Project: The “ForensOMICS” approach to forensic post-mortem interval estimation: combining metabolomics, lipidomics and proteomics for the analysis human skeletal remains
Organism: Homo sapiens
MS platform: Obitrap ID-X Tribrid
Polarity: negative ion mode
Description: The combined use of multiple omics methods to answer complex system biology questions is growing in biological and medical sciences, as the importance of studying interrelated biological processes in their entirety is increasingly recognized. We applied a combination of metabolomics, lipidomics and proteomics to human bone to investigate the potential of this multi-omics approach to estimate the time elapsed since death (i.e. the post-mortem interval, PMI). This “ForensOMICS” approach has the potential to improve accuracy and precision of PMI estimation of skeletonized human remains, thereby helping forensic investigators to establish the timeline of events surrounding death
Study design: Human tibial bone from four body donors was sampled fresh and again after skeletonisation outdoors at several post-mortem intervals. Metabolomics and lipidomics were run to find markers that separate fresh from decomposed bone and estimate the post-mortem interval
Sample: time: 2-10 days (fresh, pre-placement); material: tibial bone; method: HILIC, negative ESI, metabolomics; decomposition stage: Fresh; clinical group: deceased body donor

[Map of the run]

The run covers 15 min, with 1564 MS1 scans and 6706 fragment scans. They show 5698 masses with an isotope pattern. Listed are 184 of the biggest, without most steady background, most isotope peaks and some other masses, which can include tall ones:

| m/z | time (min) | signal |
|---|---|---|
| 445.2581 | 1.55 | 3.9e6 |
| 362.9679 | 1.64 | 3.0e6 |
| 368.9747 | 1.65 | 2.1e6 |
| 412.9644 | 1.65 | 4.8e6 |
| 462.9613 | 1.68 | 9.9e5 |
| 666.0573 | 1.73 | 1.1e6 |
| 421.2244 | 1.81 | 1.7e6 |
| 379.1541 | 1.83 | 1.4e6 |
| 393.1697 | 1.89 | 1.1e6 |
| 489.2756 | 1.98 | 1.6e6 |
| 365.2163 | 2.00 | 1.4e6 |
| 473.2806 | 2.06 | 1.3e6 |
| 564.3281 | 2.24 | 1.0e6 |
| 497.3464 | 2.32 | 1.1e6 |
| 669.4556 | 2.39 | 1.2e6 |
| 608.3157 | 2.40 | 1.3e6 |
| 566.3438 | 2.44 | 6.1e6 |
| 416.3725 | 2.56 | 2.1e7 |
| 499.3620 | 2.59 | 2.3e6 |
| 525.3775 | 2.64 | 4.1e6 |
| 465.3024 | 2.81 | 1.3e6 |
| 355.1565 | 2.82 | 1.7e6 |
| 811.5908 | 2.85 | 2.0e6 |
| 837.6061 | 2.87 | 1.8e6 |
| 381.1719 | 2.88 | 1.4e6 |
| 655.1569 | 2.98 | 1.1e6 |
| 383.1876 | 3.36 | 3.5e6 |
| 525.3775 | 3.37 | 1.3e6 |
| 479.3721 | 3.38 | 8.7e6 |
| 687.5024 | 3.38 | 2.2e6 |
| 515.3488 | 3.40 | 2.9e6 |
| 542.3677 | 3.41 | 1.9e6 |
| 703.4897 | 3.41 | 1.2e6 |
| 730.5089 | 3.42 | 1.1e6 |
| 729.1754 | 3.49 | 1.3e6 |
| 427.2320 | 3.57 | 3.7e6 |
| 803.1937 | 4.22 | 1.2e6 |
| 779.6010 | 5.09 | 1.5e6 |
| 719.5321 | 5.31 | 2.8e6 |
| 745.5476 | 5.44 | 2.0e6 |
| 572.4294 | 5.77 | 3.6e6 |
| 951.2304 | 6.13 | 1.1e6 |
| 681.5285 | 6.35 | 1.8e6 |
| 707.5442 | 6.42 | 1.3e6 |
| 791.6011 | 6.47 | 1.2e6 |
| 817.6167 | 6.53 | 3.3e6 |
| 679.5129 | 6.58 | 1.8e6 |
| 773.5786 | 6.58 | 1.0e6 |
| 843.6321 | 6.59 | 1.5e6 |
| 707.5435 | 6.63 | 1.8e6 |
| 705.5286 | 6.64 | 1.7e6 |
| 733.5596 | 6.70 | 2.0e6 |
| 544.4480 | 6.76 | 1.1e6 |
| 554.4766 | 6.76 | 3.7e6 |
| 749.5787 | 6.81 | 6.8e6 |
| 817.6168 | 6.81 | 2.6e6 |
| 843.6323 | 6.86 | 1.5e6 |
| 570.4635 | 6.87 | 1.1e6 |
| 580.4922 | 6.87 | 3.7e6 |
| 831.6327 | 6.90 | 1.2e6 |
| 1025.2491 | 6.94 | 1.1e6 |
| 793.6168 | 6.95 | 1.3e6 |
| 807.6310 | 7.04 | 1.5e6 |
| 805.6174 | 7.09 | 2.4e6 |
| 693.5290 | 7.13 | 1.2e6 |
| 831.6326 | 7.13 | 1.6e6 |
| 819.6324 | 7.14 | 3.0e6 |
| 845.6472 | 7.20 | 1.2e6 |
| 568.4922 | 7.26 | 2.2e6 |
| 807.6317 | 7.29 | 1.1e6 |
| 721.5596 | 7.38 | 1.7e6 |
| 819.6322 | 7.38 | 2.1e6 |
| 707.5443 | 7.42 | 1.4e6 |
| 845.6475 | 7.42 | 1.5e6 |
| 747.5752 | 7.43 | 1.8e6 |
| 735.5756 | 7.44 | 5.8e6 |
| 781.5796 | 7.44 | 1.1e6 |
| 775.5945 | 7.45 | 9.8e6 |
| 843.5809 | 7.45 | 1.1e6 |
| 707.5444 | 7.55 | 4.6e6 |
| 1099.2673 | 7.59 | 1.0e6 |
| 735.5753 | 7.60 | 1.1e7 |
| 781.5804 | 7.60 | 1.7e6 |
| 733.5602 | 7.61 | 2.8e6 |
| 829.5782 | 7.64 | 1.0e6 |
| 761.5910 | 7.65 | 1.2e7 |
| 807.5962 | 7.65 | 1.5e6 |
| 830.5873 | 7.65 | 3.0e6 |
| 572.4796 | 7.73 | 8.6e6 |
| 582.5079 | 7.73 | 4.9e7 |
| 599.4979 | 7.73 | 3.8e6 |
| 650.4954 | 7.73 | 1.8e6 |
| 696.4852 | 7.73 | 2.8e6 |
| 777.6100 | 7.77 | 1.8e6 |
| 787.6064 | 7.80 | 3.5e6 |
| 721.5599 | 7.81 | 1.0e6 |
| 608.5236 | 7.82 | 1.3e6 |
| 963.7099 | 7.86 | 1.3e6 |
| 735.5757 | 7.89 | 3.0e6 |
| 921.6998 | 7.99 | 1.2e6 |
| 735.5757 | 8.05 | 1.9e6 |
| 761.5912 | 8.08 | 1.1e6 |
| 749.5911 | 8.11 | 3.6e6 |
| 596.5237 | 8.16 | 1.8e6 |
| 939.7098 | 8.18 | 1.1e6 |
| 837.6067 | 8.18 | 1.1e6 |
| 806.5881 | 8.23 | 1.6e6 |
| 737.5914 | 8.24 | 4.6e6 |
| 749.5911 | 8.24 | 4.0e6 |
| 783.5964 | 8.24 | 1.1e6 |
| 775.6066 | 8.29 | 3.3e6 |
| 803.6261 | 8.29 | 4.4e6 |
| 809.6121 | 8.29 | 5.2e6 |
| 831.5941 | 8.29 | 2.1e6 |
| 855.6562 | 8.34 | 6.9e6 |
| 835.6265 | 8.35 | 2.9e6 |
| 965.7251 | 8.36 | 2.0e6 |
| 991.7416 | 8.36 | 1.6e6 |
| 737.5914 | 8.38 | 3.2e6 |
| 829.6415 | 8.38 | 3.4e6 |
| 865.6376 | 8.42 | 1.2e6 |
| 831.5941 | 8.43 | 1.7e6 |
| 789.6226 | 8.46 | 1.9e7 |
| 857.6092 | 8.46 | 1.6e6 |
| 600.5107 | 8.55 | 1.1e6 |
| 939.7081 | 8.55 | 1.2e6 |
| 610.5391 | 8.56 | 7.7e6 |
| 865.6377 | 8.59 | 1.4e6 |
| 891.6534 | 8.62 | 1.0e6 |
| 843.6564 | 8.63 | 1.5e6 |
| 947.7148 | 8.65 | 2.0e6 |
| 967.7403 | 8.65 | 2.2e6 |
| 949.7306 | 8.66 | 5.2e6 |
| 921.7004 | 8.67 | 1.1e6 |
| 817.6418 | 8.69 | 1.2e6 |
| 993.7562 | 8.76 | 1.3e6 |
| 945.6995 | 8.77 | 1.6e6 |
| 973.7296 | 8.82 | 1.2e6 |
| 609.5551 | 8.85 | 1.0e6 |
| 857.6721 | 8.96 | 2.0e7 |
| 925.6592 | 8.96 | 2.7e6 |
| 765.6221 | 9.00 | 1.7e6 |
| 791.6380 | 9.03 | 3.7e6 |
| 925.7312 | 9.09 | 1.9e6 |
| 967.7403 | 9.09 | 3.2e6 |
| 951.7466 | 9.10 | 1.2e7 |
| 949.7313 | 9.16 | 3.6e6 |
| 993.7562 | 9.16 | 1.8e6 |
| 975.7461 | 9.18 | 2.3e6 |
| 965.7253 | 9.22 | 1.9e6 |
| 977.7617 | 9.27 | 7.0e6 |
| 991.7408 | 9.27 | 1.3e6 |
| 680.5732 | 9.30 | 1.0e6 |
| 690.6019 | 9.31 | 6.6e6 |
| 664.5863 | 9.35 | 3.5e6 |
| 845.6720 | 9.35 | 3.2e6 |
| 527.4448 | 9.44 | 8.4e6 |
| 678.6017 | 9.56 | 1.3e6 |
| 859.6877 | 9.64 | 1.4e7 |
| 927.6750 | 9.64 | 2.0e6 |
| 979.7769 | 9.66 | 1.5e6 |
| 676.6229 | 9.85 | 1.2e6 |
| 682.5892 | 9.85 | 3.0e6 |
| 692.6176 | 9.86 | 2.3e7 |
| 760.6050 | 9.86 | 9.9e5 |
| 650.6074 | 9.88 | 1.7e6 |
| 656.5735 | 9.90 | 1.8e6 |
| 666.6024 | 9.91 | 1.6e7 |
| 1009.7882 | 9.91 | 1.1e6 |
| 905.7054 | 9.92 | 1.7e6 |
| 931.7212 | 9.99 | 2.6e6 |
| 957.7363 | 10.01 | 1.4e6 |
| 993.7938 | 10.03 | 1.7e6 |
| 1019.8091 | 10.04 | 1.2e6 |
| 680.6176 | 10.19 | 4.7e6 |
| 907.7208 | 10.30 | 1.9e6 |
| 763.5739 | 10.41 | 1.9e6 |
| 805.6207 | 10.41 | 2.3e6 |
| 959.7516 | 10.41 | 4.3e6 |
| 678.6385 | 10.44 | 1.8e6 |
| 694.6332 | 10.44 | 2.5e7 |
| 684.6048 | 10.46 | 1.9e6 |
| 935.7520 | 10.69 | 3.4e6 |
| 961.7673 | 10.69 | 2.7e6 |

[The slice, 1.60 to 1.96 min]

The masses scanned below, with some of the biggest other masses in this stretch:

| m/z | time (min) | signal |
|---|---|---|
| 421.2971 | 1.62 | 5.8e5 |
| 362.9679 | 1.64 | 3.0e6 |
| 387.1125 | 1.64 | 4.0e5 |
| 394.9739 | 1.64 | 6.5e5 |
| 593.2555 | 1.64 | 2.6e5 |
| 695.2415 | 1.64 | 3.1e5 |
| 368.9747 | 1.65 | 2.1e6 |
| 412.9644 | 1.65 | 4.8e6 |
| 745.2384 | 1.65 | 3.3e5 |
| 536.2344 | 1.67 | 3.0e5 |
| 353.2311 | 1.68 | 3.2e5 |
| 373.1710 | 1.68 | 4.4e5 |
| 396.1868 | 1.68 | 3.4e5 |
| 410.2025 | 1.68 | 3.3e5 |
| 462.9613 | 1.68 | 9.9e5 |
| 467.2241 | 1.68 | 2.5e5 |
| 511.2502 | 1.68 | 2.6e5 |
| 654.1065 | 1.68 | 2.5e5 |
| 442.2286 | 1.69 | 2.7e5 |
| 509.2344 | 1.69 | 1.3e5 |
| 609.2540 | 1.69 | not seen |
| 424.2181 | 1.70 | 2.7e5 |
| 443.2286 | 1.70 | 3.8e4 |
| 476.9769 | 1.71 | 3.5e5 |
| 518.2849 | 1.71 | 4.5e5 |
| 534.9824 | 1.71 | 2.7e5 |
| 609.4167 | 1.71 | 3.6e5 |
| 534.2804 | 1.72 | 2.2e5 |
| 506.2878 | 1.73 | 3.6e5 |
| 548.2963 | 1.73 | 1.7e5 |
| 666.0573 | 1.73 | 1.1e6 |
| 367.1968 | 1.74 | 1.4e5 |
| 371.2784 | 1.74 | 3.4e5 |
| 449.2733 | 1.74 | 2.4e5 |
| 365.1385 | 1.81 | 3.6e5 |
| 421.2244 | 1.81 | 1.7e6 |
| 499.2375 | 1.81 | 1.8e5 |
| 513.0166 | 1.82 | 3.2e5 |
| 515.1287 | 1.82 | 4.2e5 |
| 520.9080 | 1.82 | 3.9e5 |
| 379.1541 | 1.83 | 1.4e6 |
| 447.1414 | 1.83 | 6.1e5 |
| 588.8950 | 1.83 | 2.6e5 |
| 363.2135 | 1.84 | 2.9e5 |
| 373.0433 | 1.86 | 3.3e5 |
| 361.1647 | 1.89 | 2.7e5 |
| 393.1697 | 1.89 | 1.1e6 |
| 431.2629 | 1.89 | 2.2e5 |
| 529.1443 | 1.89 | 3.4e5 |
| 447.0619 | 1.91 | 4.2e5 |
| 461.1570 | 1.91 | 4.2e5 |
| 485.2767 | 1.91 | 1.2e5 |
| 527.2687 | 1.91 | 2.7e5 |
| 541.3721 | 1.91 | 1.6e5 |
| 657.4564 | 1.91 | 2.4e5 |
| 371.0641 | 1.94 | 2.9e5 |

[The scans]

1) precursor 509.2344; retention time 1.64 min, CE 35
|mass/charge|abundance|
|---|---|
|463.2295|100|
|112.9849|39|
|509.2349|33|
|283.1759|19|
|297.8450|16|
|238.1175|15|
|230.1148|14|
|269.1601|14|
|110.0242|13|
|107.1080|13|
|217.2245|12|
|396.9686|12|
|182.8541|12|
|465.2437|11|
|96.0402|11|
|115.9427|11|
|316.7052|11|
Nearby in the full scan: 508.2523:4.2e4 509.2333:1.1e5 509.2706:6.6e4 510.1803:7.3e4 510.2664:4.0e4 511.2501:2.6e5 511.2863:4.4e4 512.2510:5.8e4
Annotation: Precursor loses CO2 to 465.2437, CH2O2 to 463.2295. No formula scored well. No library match.

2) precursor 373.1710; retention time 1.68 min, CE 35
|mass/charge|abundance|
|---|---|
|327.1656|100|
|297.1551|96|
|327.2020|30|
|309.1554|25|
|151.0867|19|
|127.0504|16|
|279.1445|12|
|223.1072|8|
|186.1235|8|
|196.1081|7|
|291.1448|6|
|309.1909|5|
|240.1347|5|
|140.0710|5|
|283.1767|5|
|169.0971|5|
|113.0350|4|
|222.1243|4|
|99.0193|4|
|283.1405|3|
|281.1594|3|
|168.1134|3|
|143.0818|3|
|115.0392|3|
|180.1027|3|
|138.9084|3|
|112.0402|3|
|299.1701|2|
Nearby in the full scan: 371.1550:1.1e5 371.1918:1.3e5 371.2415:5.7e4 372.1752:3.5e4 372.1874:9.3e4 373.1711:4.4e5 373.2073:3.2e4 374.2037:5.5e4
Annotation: Best ion formula, uncertain: C15H25N4O7-.
Annotated peaks:
127.0504 = C5H7N2O2-
140.0710 = C7H10NO2-
151.0867 = C8H11N2O-
169.0971 = C8H13N2O2-
186.1235 = C8H16N3O2-
196.1081 = C9H14N3O2-
223.1072 = C11H15N2O3-
240.1347 = C11H18N3O3-
283.1767 = C13H23N4O3- (loss of C2H2O4)
297.1551 = C13H21N4O4- (loss of C2H4O3)
309.1554 = C14H21N4O4- (loss of CH2O2 + H2O)
327.1656 = C14H23N4O5- (loss of CH2O2)

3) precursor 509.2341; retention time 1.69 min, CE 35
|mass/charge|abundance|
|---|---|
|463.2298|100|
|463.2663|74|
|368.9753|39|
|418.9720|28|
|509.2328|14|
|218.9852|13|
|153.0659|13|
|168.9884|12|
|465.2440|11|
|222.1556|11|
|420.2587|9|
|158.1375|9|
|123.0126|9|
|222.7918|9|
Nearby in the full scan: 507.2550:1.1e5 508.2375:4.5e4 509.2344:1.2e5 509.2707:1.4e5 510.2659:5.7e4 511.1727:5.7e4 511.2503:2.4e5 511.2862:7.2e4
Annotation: Precursor loses CH2O2 to 463.2298. No formula scored well. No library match. The spectrum may be mixed.

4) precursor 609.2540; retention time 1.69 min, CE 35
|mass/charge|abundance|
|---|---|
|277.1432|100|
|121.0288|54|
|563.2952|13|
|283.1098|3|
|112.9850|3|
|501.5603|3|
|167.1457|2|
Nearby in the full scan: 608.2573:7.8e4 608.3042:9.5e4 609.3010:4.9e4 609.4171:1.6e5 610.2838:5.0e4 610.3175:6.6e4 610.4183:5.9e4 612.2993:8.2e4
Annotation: Formula candidates: C30H41O13- 0.39. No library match.

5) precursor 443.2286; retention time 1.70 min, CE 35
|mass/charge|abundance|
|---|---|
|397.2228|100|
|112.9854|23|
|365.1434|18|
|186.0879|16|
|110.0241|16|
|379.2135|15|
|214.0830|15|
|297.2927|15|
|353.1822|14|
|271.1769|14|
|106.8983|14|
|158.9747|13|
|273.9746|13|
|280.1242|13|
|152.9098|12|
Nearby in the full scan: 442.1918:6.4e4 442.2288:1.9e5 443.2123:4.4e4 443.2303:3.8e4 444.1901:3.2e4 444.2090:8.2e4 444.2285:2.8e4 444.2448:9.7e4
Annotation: Precursor loses CH2O2 to 397.2228. No formula scored well. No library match. The spectrum may be mixed.

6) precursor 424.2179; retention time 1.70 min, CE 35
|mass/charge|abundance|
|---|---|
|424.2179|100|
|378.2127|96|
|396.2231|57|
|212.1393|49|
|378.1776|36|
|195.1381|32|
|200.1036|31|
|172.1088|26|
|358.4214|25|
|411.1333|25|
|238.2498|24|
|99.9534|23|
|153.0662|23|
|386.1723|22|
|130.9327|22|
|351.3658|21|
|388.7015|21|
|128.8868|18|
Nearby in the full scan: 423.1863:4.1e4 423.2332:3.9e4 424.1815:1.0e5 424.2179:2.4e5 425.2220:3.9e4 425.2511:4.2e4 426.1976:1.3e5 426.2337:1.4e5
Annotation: Precursor loses CO to 396.2231, CH2O2 to 378.2127. Formula candidates: C18H34NO10- 0.59. If C18H34NO10-: fragments: 396.2231 C17H34NO9-, 378.2127 C17H32NO8-, 378.1776 C16H28NO9-, 195.1381 C12H19O2-. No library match.

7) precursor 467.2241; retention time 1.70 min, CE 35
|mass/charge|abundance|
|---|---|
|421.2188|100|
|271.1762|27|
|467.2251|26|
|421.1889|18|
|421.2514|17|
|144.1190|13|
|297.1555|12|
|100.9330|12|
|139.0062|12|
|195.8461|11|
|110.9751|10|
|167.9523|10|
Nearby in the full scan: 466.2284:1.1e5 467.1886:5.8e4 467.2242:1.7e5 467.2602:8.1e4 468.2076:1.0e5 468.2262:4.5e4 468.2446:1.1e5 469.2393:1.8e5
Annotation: Composition C22H34F3O7-; not identified further. This ion alone may not settle the call.

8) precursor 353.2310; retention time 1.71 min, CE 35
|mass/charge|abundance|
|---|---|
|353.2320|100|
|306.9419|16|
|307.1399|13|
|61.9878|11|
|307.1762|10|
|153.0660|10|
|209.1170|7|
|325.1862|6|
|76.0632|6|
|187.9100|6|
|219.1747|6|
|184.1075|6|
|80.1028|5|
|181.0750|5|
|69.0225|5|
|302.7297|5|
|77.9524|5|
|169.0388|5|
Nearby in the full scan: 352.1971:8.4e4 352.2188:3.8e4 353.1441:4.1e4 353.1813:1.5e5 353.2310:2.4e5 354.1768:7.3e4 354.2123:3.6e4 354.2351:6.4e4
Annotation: Composition C20H33O5-; not identified further. A better scan would help confirm this.

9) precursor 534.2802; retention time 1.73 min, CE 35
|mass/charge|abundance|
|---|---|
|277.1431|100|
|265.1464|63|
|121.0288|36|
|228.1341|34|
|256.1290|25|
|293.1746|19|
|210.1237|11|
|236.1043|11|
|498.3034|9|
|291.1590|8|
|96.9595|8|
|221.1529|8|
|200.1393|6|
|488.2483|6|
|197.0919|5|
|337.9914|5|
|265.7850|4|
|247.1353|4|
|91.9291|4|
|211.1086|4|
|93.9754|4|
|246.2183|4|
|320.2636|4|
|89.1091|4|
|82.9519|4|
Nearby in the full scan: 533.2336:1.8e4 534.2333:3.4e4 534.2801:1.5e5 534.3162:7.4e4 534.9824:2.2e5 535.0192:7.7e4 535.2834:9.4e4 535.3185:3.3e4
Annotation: No formula scored well. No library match.

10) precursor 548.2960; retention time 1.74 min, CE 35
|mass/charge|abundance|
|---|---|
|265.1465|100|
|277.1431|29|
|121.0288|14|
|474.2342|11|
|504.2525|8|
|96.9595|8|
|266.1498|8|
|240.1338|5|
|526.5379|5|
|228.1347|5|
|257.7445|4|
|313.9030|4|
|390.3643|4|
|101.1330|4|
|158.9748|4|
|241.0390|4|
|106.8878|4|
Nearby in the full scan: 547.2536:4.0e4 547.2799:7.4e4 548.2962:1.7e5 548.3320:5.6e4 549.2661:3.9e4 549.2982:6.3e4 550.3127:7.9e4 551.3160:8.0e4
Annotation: Formula candidates: C28H42N3O8- 0.09. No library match.

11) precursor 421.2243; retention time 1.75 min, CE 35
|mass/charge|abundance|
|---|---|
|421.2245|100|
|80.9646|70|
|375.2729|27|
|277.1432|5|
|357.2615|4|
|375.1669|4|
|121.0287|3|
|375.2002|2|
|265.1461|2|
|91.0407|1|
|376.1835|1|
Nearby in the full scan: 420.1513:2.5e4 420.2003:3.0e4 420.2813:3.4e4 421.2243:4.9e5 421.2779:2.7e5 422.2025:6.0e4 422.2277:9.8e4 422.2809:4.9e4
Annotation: C20H37O7S-; most likely C20H38O7S as [M-H]-. No structure assigned.
Annotated peaks:
80.9646 = HO3S-
357.2615 = C20H37O5- (loss of O2S)
421.2245 = C20H37O7S- precursor
Structure candidates for C20H38O7S [M-H]-, most likely first:
Docusate, CCCCC(CC)COC(=O)CC(C(=O)OCC(CC)CCCC)S(=O)(=O)O, p=26%
1,4-dioctoxy-1,4-dioxobutane-2-sulfonic acid, CCCCCCCCOC(=O)CC(C(=O)OCCCCCCCC)S(=O)(=O)O, p=10%
2,3-bis(2-ethylhexyl)-2-sulfobutanedioic acid, CCCCC(CC)CC(C(=O)O)C(CC(CC)CCCC)(C(=O)O)S(=O)(=O)O, p=8%
not listed, p=56%

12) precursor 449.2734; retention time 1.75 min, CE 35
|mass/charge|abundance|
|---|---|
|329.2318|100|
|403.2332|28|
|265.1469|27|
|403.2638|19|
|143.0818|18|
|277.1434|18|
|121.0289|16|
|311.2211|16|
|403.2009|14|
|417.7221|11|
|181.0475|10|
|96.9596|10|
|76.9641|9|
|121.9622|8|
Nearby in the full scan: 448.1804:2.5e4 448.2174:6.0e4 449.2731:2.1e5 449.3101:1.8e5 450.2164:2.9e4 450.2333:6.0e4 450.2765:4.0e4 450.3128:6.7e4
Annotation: Probably MG 18:1;O3, C21H40O7, as [M+HCOO]-.
Annotated peaks:
121.0289 = C7H5O2-
311.2211 = C18H31O4-
329.2318 = C18H33O5-
403.2332 = C20H35O8- (loss of C2H6O)

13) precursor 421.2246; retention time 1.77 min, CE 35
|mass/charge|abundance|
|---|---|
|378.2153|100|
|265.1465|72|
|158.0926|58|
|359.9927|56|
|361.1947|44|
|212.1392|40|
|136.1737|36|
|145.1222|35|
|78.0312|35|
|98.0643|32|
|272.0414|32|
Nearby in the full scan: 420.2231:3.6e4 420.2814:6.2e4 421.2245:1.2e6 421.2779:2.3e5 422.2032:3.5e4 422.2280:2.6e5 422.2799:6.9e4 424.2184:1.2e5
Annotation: Composition C20H37O7S-; not identified further. A better scan would help confirm this. Some main peaks are unassigned, so the spectrum may be mixed.

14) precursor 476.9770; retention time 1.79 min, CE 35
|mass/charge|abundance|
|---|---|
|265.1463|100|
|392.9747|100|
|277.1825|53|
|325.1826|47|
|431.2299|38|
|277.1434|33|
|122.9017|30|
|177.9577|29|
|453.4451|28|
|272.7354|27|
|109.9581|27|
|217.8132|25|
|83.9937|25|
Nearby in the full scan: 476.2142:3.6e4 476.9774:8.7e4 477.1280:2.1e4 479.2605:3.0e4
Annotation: Reads as inorganic or metal-containing ion. A better scan would help confirm this.

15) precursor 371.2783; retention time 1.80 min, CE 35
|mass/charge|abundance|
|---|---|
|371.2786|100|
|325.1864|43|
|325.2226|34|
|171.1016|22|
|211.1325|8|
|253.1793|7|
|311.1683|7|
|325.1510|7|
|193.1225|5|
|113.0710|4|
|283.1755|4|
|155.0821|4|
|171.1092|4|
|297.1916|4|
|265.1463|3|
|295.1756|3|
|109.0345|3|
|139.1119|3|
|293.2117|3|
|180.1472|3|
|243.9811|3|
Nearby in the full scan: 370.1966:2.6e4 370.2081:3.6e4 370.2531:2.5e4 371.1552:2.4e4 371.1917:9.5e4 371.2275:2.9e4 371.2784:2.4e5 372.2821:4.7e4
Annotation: Composition C21H39O5-; not identified further. A better scan would help confirm this.

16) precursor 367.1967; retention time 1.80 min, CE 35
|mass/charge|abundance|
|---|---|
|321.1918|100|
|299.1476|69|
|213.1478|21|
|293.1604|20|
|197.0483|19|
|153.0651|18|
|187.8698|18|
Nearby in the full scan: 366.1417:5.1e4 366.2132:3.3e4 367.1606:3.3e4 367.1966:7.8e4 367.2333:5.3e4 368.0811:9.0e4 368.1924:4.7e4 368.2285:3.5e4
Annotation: Precursor loses CH2O2 to 321.1918. Formula candidates: C17H27N4O5- 0.16. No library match. The spectrum may be mixed.

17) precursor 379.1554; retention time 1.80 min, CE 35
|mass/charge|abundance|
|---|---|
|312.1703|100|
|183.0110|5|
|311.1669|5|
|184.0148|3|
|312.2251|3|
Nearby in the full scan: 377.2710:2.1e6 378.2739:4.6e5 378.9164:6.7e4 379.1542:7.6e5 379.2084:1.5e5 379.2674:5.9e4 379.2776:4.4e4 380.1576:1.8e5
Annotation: Formula candidates: C20H27O5S- 0.20. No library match.

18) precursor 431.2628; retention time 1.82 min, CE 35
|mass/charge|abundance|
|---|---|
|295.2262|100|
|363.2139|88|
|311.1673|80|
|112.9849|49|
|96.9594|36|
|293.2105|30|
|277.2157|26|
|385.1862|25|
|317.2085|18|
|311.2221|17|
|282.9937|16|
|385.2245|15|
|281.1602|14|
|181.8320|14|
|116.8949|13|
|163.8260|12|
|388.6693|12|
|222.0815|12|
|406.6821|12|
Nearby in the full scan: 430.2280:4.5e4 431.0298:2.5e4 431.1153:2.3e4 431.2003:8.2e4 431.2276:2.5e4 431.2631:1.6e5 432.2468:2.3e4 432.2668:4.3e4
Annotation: Composition C22H39O8-; not identified further. This ion alone may not settle the call.
Annotated peaks:
277.2157 = C18H29O2-
281.1602 = C12H25O7-
293.2105 = C18H29O3-
295.2262 = C18H31O3-
311.1673 = C13H27O8-
311.2221 = C18H31O4-
317.2085 = C20H29O3-
363.2139 = C21H31O5-
385.2245 = C20H33O7- (loss of C2H6O)

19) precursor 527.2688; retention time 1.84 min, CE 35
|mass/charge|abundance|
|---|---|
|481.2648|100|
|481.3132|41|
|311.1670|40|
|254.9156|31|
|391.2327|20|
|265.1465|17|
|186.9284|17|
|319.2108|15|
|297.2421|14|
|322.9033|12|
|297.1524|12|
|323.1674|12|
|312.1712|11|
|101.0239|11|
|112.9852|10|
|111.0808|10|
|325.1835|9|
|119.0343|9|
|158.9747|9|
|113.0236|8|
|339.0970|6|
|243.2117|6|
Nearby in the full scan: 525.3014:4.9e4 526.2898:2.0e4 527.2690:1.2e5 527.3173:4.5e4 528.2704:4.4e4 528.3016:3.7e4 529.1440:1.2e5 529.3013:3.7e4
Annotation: Composition C23H43O13-; not identified further.
Annotated peaks:
101.0239 = C4H5O3-
111.0808 = C7H11O-
113.0236 = C5H5O3-
119.0343 = C4H7O4-
243.2117 = C18H27-
297.1524 = C12H25O8-
297.2421 = C18H33O3-
311.1670 = C13H27O8-
319.2108 = C16H31O6-
323.1674 = C14H27O8-
325.1835 = C14H29O8-
391.2327 = C19H35O8-
481.2648 = C22H41O11- (loss of CH2O2)

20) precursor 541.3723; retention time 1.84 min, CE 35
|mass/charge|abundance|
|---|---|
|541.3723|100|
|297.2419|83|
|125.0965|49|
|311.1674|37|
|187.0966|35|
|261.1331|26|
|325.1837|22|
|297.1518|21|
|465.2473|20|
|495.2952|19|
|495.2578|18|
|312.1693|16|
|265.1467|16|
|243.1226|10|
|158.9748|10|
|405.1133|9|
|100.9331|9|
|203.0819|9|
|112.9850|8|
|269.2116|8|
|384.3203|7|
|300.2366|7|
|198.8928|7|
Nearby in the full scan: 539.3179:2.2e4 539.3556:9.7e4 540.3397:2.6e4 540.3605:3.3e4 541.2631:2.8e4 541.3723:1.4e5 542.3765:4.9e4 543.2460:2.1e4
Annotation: C30H53O8-; most likely C30H54O8 as [M-H]-. No structure assigned.
Annotated peaks:
125.0965 = C8H13O-
187.0966 = C9H15O4-
243.1226 = C12H19O5-
261.1331 = C12H21O6-
269.2116 = C16H29O3-
297.1518 = C12H25O8-
297.2419 = C18H33O3-
311.1674 = C13H27O8-
325.1837 = C14H29O8-
541.3723 = C30H53O8- precursor

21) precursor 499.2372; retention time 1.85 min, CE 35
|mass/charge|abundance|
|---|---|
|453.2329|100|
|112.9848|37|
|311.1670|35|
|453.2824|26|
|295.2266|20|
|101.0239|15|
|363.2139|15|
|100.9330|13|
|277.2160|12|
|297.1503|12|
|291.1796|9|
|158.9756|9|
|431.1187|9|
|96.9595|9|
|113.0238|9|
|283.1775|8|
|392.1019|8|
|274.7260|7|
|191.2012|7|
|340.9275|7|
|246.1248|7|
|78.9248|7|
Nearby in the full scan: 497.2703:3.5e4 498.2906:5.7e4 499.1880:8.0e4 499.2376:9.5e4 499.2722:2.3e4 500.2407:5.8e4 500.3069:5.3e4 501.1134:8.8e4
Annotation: Precursor loses CH2O2 to 453.2329. No formula scored well. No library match. The spectrum may be mixed.

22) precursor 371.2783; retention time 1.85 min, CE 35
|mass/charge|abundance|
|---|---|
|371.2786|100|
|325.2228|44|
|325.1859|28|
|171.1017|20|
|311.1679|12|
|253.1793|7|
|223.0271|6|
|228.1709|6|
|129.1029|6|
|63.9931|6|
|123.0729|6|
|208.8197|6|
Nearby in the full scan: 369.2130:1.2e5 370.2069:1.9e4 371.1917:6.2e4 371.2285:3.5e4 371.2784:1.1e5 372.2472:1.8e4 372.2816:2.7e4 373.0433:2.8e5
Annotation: Composition C21H39O5-; not identified further. A better scan would help confirm this.

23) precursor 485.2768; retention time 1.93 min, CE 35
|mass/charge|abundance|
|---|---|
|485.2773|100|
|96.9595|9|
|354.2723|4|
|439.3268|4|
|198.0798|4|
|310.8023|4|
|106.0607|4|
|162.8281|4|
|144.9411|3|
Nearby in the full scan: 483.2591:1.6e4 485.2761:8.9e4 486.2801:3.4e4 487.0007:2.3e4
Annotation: Best ion formula, uncertain: C22H45O9S-. This ion alone may not settle the call.

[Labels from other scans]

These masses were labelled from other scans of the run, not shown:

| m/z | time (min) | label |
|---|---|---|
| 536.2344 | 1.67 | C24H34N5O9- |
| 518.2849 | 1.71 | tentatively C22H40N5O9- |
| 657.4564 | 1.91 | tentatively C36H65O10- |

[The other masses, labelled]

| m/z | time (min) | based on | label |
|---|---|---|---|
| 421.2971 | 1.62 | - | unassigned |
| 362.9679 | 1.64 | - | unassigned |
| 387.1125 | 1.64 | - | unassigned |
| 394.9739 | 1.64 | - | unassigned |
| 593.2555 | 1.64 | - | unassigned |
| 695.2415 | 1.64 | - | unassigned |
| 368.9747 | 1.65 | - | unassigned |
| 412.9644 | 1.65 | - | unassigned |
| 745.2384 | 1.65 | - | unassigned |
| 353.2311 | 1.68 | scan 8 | probably C20H33O5- |
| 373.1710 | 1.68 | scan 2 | tentatively C15H25N4O7- |
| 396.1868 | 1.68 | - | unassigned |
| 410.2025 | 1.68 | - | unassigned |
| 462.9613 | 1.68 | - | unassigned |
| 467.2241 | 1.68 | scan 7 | probably C22H34F3O7- |
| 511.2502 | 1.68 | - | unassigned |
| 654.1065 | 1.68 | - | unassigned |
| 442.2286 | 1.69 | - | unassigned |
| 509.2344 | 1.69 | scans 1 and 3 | unassigned |
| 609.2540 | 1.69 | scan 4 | unassigned |
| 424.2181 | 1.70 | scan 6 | unassigned |
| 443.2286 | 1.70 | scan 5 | unassigned |
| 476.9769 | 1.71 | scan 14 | probably an inorganic or metal-containing ion |
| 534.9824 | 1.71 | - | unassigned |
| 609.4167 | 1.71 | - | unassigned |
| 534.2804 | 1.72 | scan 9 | unassigned |
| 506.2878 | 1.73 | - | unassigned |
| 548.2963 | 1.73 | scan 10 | unassigned |
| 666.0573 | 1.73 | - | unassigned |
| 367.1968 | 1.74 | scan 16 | unassigned |
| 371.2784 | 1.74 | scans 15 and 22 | probably C21H39O5- |
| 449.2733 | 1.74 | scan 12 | likely MG 18:1;O3, C21H40O7 [M+HCOO]- |
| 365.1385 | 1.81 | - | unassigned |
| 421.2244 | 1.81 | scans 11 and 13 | probably C20H38O7S [M-H]- |
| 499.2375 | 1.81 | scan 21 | unassigned |
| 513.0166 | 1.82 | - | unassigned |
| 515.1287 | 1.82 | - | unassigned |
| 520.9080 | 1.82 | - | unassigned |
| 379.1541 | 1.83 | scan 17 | unassigned |
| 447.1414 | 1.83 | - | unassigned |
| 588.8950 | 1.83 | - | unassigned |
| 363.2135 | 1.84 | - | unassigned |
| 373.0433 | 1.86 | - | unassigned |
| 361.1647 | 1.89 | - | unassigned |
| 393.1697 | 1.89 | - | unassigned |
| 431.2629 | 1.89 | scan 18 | probably C22H39O8- |
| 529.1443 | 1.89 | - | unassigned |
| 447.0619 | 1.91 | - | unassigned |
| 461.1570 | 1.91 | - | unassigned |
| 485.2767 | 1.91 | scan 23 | tentatively C22H45O9S- |
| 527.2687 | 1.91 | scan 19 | C23H43O13- |
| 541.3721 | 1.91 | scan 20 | probably C30H54O8 [M-H]- |
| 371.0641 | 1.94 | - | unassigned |